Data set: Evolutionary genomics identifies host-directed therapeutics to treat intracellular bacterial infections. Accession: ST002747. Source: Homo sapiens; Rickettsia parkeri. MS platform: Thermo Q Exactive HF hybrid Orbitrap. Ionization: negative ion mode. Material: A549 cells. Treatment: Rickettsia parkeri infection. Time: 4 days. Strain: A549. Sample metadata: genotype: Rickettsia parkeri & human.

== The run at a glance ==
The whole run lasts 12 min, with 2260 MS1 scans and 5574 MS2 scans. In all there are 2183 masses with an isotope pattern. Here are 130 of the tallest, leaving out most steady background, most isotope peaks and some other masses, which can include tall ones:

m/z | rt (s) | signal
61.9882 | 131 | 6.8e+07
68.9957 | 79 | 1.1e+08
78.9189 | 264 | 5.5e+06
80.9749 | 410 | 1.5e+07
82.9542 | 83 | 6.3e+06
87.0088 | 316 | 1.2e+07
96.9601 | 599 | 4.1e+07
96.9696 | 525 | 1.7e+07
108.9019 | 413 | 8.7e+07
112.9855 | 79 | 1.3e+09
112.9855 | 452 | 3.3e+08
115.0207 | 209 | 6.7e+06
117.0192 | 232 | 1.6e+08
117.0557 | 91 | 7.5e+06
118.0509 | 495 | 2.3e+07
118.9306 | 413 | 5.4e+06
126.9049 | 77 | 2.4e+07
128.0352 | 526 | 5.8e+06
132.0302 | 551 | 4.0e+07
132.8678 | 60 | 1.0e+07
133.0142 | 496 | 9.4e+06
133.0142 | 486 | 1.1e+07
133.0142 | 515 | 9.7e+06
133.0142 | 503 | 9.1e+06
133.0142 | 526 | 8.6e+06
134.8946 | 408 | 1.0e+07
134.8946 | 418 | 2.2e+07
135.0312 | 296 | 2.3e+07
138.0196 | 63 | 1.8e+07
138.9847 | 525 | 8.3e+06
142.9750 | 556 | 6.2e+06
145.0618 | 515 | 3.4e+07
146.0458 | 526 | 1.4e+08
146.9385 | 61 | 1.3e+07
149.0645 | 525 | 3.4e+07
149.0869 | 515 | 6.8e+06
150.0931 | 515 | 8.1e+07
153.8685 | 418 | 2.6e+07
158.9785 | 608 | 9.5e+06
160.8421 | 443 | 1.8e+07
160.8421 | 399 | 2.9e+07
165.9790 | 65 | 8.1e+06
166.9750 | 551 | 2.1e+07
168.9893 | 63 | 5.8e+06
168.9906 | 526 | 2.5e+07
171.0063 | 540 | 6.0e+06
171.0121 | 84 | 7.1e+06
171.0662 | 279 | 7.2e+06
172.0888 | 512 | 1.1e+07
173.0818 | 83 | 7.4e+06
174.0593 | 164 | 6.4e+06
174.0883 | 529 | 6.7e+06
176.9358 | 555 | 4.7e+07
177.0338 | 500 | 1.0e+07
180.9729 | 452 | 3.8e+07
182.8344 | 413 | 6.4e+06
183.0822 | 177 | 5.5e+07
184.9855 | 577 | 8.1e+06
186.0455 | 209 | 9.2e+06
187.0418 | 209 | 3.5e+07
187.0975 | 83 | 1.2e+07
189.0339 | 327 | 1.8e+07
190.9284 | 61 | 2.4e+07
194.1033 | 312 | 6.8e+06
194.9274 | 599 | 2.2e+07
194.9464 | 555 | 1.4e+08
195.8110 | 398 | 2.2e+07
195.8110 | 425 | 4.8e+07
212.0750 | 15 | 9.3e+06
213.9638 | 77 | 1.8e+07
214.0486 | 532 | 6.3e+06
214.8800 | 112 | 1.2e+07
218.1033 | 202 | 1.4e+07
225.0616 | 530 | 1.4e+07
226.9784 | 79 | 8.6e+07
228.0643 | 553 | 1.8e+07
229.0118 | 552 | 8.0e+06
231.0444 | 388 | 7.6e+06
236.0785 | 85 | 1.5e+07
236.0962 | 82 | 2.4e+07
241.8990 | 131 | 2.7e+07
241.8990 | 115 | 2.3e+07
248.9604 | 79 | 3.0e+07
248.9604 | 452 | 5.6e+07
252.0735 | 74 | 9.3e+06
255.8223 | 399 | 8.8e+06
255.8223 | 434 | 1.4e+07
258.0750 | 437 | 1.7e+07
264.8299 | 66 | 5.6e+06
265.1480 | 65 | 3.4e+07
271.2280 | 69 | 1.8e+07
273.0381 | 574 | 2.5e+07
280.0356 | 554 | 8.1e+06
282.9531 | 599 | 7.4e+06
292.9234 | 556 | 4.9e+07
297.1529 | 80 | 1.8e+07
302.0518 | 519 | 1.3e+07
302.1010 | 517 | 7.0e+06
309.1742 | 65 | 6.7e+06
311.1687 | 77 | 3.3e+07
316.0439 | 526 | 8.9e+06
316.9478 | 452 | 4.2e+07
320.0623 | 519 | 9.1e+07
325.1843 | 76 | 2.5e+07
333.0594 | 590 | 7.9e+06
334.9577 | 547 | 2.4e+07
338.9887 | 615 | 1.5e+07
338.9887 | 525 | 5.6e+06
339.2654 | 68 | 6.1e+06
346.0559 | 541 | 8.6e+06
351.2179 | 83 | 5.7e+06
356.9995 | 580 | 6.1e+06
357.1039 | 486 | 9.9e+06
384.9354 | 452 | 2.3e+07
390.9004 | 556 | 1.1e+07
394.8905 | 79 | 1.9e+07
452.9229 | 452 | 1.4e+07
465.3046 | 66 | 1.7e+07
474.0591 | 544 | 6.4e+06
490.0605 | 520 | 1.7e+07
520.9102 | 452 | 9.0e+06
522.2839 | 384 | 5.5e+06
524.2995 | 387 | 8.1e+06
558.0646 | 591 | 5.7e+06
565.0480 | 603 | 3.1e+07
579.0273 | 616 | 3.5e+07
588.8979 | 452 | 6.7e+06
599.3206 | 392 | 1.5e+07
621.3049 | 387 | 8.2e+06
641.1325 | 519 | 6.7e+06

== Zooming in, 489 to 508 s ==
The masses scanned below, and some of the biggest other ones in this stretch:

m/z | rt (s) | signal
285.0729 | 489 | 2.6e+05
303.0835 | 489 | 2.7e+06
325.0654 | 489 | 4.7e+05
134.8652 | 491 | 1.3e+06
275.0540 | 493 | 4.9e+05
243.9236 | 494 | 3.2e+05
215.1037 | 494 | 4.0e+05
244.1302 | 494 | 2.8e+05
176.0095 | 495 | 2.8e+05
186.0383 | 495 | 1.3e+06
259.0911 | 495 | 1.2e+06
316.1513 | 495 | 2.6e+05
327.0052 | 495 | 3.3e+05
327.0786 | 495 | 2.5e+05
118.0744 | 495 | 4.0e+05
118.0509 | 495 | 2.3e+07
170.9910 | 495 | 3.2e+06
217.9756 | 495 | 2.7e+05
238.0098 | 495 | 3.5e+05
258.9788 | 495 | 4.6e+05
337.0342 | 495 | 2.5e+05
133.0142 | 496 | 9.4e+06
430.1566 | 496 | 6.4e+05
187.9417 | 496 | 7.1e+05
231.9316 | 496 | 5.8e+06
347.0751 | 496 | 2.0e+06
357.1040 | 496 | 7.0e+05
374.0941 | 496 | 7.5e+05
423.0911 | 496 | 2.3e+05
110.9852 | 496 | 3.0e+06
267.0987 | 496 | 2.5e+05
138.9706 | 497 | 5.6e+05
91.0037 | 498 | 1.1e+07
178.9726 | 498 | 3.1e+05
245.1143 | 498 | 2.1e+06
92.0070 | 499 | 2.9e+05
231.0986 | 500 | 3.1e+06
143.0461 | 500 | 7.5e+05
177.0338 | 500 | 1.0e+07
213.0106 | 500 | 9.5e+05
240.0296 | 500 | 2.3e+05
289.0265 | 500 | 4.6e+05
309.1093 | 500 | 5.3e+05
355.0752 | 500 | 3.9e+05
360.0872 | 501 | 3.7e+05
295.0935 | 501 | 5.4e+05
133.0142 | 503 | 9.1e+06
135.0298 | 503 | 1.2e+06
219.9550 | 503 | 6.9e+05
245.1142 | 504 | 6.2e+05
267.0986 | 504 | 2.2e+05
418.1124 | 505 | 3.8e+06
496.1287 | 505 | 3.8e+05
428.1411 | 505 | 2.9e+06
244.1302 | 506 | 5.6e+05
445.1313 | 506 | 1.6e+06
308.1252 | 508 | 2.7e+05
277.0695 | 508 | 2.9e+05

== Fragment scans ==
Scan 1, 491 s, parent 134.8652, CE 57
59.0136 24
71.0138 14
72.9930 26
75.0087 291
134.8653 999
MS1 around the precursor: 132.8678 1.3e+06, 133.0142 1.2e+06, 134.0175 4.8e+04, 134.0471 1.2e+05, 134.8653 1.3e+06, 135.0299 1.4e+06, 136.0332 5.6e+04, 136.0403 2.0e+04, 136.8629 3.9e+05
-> No confident match or formula. The spectrum may be mixed.

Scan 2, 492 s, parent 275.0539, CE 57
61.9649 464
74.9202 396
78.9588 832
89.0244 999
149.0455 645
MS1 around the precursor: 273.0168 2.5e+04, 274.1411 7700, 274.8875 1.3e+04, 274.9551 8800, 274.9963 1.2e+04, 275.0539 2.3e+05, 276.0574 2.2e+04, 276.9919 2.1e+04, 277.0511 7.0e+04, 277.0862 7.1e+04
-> Ion C8H16ClO8-, likely [M+Cl]- of C8H16O8; structure open. Another ion of the same compound would help confirm this.

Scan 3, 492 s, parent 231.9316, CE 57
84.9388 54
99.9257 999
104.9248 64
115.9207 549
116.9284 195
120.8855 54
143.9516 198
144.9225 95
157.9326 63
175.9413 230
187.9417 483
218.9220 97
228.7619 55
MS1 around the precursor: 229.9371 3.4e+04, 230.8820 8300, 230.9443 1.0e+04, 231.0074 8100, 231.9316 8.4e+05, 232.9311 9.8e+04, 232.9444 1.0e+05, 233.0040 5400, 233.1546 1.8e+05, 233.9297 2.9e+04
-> Reads as inorganic or metal-containing ion.

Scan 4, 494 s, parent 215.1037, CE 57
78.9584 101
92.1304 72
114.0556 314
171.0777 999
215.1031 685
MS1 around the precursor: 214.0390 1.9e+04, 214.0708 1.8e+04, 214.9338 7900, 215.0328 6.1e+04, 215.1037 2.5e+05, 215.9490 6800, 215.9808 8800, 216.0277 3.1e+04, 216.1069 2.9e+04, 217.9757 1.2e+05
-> Assigned ions: 171.0777 C7H11N2O3-, 114.0556 C5H8NO2-. Likely H-thr-pro-oh, CC(O)C(N)C(=O)N1CCCC1C(=O)O or a close isomer (C9H16N2O4, [M-H]-).

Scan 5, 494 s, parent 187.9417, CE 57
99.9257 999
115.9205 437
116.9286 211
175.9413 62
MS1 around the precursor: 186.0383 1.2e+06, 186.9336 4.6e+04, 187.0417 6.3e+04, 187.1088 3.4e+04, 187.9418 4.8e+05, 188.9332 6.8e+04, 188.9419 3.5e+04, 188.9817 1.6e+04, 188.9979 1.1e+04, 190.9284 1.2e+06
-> Reads as inorganic or metal-containing ion.

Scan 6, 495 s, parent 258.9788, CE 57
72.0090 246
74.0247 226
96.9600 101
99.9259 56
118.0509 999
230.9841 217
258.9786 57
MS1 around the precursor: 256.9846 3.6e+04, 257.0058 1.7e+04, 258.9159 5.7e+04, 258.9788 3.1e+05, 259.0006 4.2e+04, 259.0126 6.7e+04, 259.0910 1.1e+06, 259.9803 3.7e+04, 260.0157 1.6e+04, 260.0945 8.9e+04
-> No annotation. The spectrum may be mixed.

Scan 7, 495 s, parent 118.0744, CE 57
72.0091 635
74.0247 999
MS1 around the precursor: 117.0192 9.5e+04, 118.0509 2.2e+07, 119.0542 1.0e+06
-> Not annotated. The spectrum may be mixed.

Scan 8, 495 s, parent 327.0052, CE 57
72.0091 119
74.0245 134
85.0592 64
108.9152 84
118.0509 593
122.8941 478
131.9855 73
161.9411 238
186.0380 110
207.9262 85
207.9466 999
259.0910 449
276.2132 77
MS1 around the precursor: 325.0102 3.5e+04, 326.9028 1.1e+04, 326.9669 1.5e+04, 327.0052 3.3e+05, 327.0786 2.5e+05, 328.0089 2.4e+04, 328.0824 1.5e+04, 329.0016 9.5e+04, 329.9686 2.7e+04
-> No annotation.

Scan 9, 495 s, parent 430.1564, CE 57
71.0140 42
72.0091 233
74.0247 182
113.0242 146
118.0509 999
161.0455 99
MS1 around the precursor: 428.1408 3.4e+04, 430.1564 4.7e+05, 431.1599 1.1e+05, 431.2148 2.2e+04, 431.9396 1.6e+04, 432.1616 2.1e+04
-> Fragment formulas: 118.0509 C4H8NO3-, 113.0242 C5H5O3-, 74.0247 C2H4NO2-, 72.0091 C2H2NO2-. Best ion formula, uncertain: C15H28NO13-.

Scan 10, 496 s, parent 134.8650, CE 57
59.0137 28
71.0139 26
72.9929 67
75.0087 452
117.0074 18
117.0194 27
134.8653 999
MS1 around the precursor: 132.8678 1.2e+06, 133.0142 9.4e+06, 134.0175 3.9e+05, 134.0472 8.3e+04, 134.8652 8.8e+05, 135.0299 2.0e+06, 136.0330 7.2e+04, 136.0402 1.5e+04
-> Not annotated. The spectrum may be mixed.

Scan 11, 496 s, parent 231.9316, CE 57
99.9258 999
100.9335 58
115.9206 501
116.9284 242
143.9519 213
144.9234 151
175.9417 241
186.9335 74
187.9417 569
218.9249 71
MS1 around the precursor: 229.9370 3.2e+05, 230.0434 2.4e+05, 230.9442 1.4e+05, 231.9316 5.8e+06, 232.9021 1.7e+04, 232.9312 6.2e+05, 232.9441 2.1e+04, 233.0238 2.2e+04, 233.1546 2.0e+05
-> Reads as inorganic or metal-containing ion.

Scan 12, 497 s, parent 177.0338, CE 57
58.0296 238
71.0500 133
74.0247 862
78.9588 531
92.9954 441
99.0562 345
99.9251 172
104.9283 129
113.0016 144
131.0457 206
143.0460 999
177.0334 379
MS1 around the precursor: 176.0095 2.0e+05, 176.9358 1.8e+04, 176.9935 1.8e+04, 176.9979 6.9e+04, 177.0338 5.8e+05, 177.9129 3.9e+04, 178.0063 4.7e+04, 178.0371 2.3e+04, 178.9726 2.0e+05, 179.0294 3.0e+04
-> Mass differences fit H2S to 143.0460. Assigned product ions: 143.0460 C5H7N2O3-, 74.0247 C2H4NO2-. Likely Cys-gly, NC(CS)C(=O)NCC(=O)O or a close isomer (C5H10N2O3S, [M-H]-).
Candidates for C5H10N2O3S [M-H]-, with the chance of each:
- Cys-gly, NC(CS)C(=O)NCC(=O)O (44%)
- none of these (56%)

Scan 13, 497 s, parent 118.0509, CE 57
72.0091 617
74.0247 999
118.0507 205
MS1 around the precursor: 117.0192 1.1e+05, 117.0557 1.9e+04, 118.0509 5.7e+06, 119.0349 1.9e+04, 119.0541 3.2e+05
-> Peaks explained: 74.0247 C2H4NO2-, 72.0091 C2H2NO2-. Ion C4H8NO3-, likely [M-H]- of C4H9NO3; structure open. Class: Carboxylic acids and derivatives.
Candidates for C4H9NO3 [M-H]-, with the chance of each:
- threonine, CC(O)C(N)C(=O)O (38%)
- 2,3-dihydroxybutanamide, CC(O)C(O)C(N)=O (28%)
- O-methylserine, COCC(N)C(=O)O (14%)
- none of these (20%)

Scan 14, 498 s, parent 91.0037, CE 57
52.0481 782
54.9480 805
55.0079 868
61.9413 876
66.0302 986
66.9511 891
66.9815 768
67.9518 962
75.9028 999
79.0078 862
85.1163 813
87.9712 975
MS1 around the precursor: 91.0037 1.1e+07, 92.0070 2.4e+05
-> Best ion formula, uncertain: C2H3O4-. A better scan would help confirm this. Much of the strong signal is not assigned to this ion.

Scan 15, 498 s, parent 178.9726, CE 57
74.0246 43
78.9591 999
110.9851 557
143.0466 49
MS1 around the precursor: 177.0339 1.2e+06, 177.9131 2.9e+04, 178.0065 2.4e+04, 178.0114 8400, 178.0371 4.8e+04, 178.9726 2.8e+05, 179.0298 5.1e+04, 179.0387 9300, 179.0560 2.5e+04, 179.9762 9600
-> Ion C2H5NaO6P-, likely [M-H+HCOONa]- of CH5O4P; structure open. Another ion of the same compound would help confirm this.

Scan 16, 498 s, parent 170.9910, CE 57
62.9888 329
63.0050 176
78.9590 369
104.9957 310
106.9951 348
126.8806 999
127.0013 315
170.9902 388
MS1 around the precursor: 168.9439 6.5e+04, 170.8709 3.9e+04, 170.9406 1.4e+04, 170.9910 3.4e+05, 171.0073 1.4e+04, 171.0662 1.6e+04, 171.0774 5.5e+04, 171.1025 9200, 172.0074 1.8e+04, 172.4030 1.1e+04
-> Mass differences fit CO2 to 127.0013. Peaks explained: 127.0013 C3H2F3O2-, 106.9951 C3HF2O2-, 63.0050 C2HF2-, 62.9888 CFO2-. Ion C4H2F3O4-, likely [M-H]- of C4H3F3O4; structure open.

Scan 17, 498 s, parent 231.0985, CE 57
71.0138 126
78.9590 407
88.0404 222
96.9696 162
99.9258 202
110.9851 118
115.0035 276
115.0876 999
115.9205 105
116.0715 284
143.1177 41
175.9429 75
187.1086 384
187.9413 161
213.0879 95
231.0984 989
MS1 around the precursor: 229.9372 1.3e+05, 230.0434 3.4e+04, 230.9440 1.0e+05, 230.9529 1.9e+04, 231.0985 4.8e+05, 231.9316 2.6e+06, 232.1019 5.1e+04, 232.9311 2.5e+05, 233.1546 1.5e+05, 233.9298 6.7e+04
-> Assigned ions: 187.1086 C8H15N2O3-, 115.0876 C5H11N2O-. The ion is C9H15N2O5-.

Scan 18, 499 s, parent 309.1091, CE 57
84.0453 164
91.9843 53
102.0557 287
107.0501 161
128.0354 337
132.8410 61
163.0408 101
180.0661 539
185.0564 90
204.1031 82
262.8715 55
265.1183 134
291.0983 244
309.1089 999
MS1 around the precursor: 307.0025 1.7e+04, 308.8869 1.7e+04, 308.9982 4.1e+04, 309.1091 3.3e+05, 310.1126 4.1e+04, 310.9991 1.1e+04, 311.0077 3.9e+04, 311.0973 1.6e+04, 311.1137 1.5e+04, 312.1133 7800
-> Fragment formulas: 180.0661 C9H10NO3-, 128.0354 C5H6NO3-. The ion is C14H17N2O6-. Class: Carboxylic acids and derivatives.

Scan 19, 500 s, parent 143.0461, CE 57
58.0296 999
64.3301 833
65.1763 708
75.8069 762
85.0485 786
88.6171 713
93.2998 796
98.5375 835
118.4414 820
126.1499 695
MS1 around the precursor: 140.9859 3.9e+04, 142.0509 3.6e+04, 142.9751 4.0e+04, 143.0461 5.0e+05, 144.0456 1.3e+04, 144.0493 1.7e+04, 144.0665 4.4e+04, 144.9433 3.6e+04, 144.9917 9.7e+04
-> Elutes with scan 12, which has this ion among its fragments, so it may be a piece broken off in the ion source. Without that clue: Best ion formula, uncertain: C5H7N2O3-. Much of the strong signal is not assigned to this ion.

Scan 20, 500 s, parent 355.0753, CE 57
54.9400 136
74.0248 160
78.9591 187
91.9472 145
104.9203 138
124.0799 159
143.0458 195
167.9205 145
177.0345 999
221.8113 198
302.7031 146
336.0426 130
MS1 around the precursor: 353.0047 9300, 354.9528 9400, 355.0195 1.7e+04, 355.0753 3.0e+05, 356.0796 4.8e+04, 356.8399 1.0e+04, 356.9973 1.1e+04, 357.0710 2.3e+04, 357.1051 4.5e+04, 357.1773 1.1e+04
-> Elutes with scan 12, and the two masses fit one molecule, C5H10N2O3S, as [M-H]- there and [2M-H]- here. That would make the ion C10H19N4O6S2-.

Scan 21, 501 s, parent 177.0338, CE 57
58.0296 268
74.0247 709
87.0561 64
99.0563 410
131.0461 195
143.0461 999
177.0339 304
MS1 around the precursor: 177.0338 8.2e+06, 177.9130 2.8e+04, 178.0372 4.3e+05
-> The precursor loses H2S (hydrogen sulfide) to 143.0461. Marker ions: 74.0247 glycinate. Level 2: Cys-gly | C5H10N2O3S | [M-H]- | NC(CS)C(O)=NCC(=O)O

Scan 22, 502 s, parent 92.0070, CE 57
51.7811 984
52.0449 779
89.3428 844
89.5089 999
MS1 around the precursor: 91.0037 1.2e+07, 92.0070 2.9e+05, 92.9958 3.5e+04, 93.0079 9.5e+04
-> Best ion formula, uncertain: C2H3O4-. The selected precursor is its M+1 isotope peak.

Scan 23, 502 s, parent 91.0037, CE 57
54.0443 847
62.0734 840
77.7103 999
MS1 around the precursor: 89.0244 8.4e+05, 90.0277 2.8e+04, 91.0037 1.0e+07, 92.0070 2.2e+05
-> Best ion formula, uncertain: C2H3O4-. A better scan would help confirm this. Much of the strong signal is not assigned to this ion.

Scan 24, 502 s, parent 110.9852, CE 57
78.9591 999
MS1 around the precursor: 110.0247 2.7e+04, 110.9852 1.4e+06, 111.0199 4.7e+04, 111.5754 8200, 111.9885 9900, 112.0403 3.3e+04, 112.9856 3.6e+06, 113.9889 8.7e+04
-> Comes out with scan 15, and together they fit one molecule, CH5O4P, as [M-H+HCOONa]- there and [M-H]- here. That would make the ion CH4O4P-.
Candidates for CH5O4P [M-H]-, with the chance of each:
- Methyl dihydrogen phosphate, COP(=O)(O)O (42%)
- (Hydroxymethyl)phosphonic acid, O=P(O)(O)CO (16%)
- none of these (42%)

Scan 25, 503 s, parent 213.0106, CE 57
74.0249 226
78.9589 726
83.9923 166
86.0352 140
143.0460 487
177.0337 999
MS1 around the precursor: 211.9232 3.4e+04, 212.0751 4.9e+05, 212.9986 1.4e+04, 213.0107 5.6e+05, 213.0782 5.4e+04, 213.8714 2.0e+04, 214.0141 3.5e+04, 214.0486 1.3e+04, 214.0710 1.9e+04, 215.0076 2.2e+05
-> Appears at about the same time as scan 12, and together they fit one molecule, C5H10N2O3S, as [M-H]- there and [M+Cl]- here. Fragments: 177.0337 C5H9N2O3S-, 143.0460 C5H7N2O3-, 78.9589 CClO2-. Cys-gly, NC(CS)C(=O)NCC(=O)O or a close isomer (C5H10N2O3S, [M+Cl]-).

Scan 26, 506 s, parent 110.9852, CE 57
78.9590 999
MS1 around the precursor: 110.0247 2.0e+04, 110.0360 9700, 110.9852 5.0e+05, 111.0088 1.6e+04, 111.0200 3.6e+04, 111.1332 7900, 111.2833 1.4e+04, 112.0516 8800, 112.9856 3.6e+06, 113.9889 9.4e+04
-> Elutes with scan 15, and together they fit one molecule, CH5O4P, as [M-H+HCOONa]- there and [M-H]- here. The ion is then CH4O4P-.
Candidates for CH5O4P [M-H]-, with the chance of each:
- Methyl dihydrogen phosphate, COP(=O)(O)O (39%)
- (Hydroxymethyl)phosphonic acid, O=P(O)(O)CO (17%)
- none of these (44%)

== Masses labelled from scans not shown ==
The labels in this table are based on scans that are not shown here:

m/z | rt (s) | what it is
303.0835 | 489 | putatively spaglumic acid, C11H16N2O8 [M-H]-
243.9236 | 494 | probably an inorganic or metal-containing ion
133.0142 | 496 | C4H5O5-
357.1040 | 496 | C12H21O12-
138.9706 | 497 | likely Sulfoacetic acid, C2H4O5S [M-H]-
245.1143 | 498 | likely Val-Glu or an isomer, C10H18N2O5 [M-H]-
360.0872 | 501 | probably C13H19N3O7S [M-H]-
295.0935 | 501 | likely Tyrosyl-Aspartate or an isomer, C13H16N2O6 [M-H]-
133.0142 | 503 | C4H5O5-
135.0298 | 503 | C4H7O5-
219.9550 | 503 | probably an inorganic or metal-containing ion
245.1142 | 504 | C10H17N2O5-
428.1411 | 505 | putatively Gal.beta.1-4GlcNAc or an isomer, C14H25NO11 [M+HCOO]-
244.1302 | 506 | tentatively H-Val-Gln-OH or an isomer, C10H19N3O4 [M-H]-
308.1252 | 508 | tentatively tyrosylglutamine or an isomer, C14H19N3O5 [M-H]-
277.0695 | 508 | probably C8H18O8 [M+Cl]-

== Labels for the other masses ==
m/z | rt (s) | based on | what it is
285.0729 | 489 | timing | probably [M-H-H2O]- of the molecule that gives 303.0835 (putatively spaglumic acid)
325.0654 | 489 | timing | probably [M+Na-2H]- of the molecule that gives 303.0835 (putatively spaglumic acid)
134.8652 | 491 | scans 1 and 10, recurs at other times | unlabelled (perhaps background, or a peak's tail)
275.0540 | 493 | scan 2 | probably C8H16O8 [M+Cl]-
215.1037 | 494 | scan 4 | likely H-thr-pro-oh or an isomer, C9H16N2O4 [M-H]-
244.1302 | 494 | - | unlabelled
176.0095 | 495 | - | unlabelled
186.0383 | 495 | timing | probably [M-H+HCOONa]- of the molecule that gives 118.0509 (C4H9NO3)
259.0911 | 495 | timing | probably [2M+Na-2H]- of the molecule that gives 118.0509 (C4H9NO3)
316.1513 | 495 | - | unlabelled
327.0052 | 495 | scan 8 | unlabelled
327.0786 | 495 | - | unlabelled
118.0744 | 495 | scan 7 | unlabelled
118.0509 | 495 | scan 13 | probably C4H9NO3 [M-H]-
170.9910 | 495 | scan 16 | probably C4H3F3O4 [M-H]-
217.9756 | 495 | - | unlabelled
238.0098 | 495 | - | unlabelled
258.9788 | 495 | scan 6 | unlabelled
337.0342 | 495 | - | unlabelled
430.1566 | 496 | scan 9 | tentatively C15H28NO13-
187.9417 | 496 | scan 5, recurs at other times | probably an inorganic or metal-containing ion (perhaps background, or a peak's tail)
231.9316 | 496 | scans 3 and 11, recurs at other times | probably an inorganic or metal-containing ion (perhaps background, or a peak's tail)
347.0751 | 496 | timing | probably [M+Cl]- of the molecule that gives 357.1040 (C11H20O10)
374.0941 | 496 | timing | probably [M+NO3]- of the molecule that gives 357.1040 (C11H20O10)
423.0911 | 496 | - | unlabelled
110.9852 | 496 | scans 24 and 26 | probably CH5O4P [M-H]-
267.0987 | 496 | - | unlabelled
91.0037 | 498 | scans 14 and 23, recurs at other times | tentatively C2H3O4- (the spectrum may be mixed) (perhaps background, or a peak's tail)
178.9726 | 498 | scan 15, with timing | probably [M-H+HCOONa]- of the molecule that gives 110.9852 (CH5O4P)
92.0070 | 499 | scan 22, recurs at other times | perhaps an isotope peak of C2H3O4- (perhaps background, or a peak's tail)
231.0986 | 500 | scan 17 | C9H15N2O5-
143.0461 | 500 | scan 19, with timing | C5H7N2O3-, probably an in-source fragment of the molecule that gives 177.0338 (likely Cys-gly or an isomer)
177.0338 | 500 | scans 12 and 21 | likely Cys-gly or an isomer, C5H10N2O3S [M-H]-
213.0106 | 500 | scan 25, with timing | probably [M+Cl]- of the molecule that gives 177.0338 (likely Cys-gly or an isomer)
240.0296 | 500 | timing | probably [M+NO3]- of the molecule that gives 177.0338 (likely Cys-gly or an isomer)
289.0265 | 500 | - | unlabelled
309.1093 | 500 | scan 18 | C14H17N2O6-
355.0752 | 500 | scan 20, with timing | probably [2M-H]- of the molecule that gives 177.0338 (likely Cys-gly or an isomer)
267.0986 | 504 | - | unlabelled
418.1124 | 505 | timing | probably [M+Cl]- of the molecule that gives 428.1411 (putatively Gal.beta.1-4GlcNAc or an isomer)
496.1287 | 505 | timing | probably [M+HCOO+HCOONa]- of the molecule that gives 428.1411 (putatively Gal.beta.1-4GlcNAc or an isomer)
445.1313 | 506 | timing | probably [M+NO3]- of the molecule that gives 428.1411 (putatively Gal.beta.1-4GlcNAc or an isomer)

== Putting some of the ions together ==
- At 489 s, 3 masses probably come from one molecule, putatively spaglumic acid (C11H16N2O8): 303.0835 [M-H]-, 325.0654 [M+Na-2H]- and 285.0729 [M-H-H2O]-.
- At 495 s, 3 masses probably come from one molecule, C4H9NO3: 118.0509 [M-H]-, 186.0383 [M-H+HCOONa]- and 259.0911 [2M+Na-2H]-.
- At 496 s, 3 masses probably come from one molecule, C11H20O10: 357.1040 [M+HCOO]-, 347.0751 [M+Cl]- and 374.0941 [M+NO3]-.
- At 496 s, 2 masses probably come from one molecule, CH5O4P: 110.9852 [M-H]- and 178.9726 [M-H+HCOONa]-.
- At 500 s, 5 masses probably come from one molecule, likely Cys-gly or an isomer (C5H10N2O3S): 177.0338 [M-H]-, 213.0106 [M+Cl]-, 240.0296 [M+NO3]-, 355.0752 [2M-H]- and 143.0461 fragment.
- At 505 s, 4 masses probably come from one molecule, putatively Gal.beta.1-4GlcNAc or an isomer (C14H25NO11): 428.1411 [M+HCOO]-, 418.1124 [M+Cl]-, 445.1313 [M+NO3]- and 496.1287 [M+HCOO+HCOONa]-.